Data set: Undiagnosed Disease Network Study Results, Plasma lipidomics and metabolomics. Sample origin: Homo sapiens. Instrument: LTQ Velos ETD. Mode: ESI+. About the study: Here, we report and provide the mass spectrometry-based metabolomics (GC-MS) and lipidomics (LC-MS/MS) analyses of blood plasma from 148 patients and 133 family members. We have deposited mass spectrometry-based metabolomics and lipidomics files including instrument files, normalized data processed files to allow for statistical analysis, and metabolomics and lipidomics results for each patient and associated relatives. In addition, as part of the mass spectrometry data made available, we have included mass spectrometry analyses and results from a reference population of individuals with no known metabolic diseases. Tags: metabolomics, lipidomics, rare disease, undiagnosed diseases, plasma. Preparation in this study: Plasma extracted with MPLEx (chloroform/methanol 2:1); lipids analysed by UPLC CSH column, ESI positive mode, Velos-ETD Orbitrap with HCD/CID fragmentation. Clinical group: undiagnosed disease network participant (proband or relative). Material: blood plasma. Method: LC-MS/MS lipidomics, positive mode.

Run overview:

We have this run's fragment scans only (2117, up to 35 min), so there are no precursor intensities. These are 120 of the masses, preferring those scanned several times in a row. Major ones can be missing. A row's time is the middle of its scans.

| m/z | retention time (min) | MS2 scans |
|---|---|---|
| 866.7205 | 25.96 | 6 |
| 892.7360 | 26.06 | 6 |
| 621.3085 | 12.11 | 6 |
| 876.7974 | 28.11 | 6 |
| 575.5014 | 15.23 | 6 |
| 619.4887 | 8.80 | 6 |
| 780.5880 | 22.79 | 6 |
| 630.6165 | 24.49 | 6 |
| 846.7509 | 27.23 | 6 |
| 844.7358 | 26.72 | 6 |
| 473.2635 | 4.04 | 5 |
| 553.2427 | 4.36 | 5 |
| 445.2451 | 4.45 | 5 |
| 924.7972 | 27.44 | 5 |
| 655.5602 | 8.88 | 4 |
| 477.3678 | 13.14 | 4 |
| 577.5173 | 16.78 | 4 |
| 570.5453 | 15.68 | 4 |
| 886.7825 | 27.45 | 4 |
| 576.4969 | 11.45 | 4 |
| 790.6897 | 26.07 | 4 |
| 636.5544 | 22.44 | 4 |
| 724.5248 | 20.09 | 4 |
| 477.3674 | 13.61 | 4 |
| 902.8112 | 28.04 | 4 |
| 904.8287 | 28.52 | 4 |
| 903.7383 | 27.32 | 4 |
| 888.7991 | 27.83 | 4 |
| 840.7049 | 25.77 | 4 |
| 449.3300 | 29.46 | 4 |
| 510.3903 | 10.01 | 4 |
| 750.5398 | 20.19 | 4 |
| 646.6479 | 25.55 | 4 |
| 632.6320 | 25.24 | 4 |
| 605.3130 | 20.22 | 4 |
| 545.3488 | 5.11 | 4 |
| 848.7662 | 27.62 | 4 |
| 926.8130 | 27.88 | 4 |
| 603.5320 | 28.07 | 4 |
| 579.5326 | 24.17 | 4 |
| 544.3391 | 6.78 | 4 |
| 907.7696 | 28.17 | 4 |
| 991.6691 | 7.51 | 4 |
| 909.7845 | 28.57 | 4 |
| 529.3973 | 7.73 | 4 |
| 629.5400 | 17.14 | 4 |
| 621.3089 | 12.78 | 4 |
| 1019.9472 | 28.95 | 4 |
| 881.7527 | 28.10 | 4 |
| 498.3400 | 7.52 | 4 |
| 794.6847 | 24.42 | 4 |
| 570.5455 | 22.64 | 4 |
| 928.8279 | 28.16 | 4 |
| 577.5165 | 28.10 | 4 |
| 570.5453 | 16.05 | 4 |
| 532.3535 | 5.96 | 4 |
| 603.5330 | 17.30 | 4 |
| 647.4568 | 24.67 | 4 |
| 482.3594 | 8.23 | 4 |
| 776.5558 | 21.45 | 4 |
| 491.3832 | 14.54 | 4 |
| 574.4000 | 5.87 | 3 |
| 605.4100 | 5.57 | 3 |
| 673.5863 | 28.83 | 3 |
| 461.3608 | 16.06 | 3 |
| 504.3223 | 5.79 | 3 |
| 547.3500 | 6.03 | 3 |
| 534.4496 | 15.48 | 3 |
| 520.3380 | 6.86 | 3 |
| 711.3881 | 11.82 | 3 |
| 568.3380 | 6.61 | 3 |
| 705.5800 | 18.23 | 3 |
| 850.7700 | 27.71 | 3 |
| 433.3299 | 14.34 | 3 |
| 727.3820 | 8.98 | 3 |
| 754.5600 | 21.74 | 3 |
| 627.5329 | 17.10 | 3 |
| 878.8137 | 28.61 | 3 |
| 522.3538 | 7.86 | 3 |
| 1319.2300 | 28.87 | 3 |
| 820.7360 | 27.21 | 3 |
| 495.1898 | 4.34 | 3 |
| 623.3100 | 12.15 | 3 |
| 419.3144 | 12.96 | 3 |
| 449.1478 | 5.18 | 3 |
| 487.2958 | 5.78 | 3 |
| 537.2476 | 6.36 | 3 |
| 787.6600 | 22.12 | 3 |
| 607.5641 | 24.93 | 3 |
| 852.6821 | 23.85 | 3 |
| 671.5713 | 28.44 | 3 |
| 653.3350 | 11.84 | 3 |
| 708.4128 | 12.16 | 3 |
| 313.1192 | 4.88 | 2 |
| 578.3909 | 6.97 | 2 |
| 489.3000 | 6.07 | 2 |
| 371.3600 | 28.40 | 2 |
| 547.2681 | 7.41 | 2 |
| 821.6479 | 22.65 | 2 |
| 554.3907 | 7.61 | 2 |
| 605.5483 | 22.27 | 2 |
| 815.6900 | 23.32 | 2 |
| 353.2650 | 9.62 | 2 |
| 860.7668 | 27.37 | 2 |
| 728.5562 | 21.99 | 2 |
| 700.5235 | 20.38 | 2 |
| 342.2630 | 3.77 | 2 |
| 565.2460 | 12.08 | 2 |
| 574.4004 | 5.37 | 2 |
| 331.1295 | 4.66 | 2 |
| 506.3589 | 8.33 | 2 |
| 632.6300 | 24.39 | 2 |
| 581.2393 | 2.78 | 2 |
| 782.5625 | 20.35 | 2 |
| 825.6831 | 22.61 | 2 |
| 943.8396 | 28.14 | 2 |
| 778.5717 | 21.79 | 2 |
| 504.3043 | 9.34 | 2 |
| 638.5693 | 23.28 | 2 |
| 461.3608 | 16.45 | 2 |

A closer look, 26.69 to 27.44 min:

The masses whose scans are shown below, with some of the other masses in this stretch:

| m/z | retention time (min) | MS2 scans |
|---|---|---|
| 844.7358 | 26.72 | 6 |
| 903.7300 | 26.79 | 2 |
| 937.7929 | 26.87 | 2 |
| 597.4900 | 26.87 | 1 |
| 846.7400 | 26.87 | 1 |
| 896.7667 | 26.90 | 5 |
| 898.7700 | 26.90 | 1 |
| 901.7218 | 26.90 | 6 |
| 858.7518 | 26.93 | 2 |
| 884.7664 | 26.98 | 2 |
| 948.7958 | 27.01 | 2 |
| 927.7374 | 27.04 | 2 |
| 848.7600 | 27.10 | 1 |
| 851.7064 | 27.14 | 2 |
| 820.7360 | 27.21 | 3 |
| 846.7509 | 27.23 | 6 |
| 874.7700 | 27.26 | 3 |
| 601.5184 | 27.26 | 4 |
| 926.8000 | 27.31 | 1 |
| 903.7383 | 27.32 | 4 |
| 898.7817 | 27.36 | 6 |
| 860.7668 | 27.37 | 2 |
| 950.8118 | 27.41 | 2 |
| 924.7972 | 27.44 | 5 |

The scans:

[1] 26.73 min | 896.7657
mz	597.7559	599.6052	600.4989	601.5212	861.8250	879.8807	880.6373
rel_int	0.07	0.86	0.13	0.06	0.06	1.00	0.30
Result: Tentative composition C57H102NO6+. This scan alone may not settle the call. Much of the strong signal is not assigned to this ion.

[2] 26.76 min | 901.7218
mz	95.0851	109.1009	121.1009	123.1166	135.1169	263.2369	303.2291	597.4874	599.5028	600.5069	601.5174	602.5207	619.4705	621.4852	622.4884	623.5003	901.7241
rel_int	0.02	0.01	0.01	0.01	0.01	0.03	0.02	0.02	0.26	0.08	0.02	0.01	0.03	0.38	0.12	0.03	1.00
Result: Tentative composition C57H98NaO6+.

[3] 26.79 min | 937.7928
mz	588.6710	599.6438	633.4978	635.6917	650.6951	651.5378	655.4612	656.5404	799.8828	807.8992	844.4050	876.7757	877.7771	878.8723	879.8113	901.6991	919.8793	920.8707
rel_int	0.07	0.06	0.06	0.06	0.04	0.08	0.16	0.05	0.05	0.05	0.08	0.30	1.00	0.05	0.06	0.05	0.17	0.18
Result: Tentative composition C59H105N2O6+. Another ion of the same compound would help confirm this.

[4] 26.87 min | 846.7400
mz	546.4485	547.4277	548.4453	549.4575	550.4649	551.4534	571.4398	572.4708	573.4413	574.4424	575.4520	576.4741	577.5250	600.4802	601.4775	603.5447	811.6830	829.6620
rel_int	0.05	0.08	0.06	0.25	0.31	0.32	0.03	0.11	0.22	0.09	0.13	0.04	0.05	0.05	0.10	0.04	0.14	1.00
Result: Tentative composition C53H98NO6+. What was isolated is the M+2 isotope of that ion.

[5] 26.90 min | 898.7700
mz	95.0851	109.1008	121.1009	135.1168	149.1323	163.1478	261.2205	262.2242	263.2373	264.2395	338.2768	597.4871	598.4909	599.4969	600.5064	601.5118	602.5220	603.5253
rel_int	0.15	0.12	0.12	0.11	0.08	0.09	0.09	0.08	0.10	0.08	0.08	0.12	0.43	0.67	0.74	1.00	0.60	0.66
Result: Tentative composition C57H102NO6+. What was isolated is the M+2 isotope of that ion.

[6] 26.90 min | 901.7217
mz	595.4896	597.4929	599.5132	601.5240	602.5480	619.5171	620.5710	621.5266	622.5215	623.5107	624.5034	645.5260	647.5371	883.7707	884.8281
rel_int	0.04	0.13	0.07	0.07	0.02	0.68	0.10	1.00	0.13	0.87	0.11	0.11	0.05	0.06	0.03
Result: The ion is C57H98NaO6+. This scan alone may not settle the call.

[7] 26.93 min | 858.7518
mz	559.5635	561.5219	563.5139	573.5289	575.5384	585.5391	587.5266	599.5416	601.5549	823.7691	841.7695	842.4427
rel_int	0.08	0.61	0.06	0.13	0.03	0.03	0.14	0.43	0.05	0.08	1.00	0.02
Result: Tentative composition C54H100NO6+.

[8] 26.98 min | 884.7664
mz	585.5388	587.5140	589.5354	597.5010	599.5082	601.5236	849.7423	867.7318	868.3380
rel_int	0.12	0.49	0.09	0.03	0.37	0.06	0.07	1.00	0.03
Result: The ion is C56H102NO6+.

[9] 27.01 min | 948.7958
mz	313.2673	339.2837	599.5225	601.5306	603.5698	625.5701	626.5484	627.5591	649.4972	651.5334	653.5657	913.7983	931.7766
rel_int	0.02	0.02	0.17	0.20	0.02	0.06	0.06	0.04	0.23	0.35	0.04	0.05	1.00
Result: Tentative composition C61H106NO6+.

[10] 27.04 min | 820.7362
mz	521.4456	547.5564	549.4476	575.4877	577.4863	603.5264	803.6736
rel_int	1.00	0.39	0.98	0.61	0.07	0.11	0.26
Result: Tentative composition C51H98NO6+. This scan alone may not settle the call.

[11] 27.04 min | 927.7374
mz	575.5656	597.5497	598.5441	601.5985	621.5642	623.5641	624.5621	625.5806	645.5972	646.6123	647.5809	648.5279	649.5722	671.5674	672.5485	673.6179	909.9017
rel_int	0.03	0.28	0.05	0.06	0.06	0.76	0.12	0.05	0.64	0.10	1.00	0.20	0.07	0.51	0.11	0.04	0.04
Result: The ion is C59H100NaO6+. This scan alone may not settle the call.

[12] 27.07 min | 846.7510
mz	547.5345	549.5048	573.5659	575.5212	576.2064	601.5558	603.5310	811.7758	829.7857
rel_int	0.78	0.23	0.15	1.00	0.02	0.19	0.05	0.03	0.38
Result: The ion is C53H100NO6+. This scan alone may not settle the call.

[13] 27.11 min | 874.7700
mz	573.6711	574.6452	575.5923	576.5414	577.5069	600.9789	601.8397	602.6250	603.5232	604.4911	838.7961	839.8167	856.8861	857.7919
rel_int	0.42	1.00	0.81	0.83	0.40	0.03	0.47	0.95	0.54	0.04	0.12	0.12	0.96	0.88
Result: Tentative composition C55H102NO6+. What was isolated is the M+2 isotope of that ion.

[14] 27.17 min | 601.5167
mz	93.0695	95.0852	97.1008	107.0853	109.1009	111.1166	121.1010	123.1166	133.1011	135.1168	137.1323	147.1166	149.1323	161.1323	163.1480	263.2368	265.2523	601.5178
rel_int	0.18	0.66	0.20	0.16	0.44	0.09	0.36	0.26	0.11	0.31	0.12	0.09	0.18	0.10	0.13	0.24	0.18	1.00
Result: Tentative composition C39H69O4+. (p = 0.85)

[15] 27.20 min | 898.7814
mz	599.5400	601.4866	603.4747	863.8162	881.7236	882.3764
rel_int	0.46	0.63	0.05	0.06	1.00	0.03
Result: Tentative composition C57H104NO6+.

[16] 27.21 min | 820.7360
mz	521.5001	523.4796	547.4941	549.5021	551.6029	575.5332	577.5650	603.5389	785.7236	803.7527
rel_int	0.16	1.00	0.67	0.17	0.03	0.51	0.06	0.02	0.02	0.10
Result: Tentative composition C51H98NO6+.

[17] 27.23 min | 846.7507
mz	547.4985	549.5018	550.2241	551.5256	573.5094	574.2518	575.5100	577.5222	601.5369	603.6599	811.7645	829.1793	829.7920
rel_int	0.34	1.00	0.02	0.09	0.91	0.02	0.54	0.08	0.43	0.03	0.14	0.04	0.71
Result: Tentative composition C53H100NO6+.

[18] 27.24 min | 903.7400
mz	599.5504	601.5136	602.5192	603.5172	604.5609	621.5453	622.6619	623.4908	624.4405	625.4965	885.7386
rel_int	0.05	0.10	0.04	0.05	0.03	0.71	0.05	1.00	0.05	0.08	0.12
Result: The ion is C57H100NaO6+. This scan alone may not settle the call.

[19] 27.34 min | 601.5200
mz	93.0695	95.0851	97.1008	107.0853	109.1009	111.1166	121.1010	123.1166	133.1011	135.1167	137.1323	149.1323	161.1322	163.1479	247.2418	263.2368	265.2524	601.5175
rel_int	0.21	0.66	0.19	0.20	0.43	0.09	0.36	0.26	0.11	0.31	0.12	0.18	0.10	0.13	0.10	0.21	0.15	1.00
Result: C39H69O4+; most likely C39H70O5 as [M+H-H2O]+. No structure assigned. (p = 0.84)

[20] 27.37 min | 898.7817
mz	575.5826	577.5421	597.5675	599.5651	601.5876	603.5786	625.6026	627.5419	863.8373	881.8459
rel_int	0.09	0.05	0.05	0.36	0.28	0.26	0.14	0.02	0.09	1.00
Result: Tentative composition C57H104NO6+. This scan alone may not settle the call.

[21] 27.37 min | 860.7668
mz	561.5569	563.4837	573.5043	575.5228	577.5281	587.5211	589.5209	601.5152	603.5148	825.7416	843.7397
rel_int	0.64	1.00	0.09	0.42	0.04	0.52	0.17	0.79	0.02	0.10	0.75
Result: Neutral losses: NH3 to 843.7397. Peaks explained: 843.7397 C54H99O6+, 575.5228 C34H71O6+. The ion is C54H102NO6+.

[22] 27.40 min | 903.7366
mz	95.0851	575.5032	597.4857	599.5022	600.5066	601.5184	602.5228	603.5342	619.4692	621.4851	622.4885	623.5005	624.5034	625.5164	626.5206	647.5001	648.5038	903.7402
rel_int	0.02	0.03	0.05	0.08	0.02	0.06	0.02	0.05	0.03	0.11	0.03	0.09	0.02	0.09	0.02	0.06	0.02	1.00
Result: C57H100NaO6+; most likely C57H100O6 as [M+Na]+. No structure assigned. (p = 0.94) Likely class: Glycerolipids.

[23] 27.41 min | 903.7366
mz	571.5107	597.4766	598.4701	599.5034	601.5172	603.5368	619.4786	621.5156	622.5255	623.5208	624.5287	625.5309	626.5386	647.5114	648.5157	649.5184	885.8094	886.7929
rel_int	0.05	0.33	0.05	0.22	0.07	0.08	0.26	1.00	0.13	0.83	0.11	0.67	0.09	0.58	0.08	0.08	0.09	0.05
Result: The ion is C57H100NaO6+. This scan alone may not settle the call.

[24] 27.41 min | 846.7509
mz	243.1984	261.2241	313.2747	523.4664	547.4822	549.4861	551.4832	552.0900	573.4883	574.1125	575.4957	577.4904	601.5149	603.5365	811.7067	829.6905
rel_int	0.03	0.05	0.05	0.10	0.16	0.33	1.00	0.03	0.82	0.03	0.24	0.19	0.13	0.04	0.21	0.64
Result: The ion is C53H100NO6+. This scan alone may not settle the call.

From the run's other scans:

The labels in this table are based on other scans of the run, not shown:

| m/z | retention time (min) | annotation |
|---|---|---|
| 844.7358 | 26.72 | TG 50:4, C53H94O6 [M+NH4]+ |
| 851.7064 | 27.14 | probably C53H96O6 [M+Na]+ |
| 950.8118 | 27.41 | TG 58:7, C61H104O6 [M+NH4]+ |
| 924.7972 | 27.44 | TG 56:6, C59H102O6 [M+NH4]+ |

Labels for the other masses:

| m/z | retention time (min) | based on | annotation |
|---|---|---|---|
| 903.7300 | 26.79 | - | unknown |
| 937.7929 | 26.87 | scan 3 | tentatively C59H105N2O6+ |
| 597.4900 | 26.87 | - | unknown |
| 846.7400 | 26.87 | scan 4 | perhaps an isotope peak of C53H98NO6+ |
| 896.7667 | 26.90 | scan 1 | tentatively C57H102NO6+ (the spectrum may be mixed) |
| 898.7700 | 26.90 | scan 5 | perhaps an isotope peak of C57H102NO6+ |
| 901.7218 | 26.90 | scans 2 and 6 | tentatively C57H98NaO6+ |
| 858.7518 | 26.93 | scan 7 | tentatively C54H100NO6+ |
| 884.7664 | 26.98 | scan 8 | probably C56H102NO6+ |
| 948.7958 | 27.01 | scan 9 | tentatively C61H106NO6+ |
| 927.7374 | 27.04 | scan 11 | probably C59H100NaO6+ |
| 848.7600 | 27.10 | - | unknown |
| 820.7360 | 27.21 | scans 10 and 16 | tentatively C51H98NO6+ |
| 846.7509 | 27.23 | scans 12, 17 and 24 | probably C53H100NO6+ |
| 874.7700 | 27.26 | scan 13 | perhaps an isotope peak of C55H102NO6+ |
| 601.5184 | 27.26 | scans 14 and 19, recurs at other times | probably C39H70O5 [M+H-H2O]+ (perhaps background, or a peak's tail) |
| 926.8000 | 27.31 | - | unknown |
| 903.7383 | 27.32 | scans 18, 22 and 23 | probably C57H100O6 [M+Na]+ |
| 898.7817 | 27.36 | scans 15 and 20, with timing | probably [M+NH4]+ of the molecule that gives 903.7383 (C57H100O6) |
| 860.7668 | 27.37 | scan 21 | probably C54H102NO6+ |

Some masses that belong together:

- At 27.32 min, 2 masses probably come from one molecule, C57H100O6: 903.7383 [M+Na]+ and 898.7817 [M+NH4]+.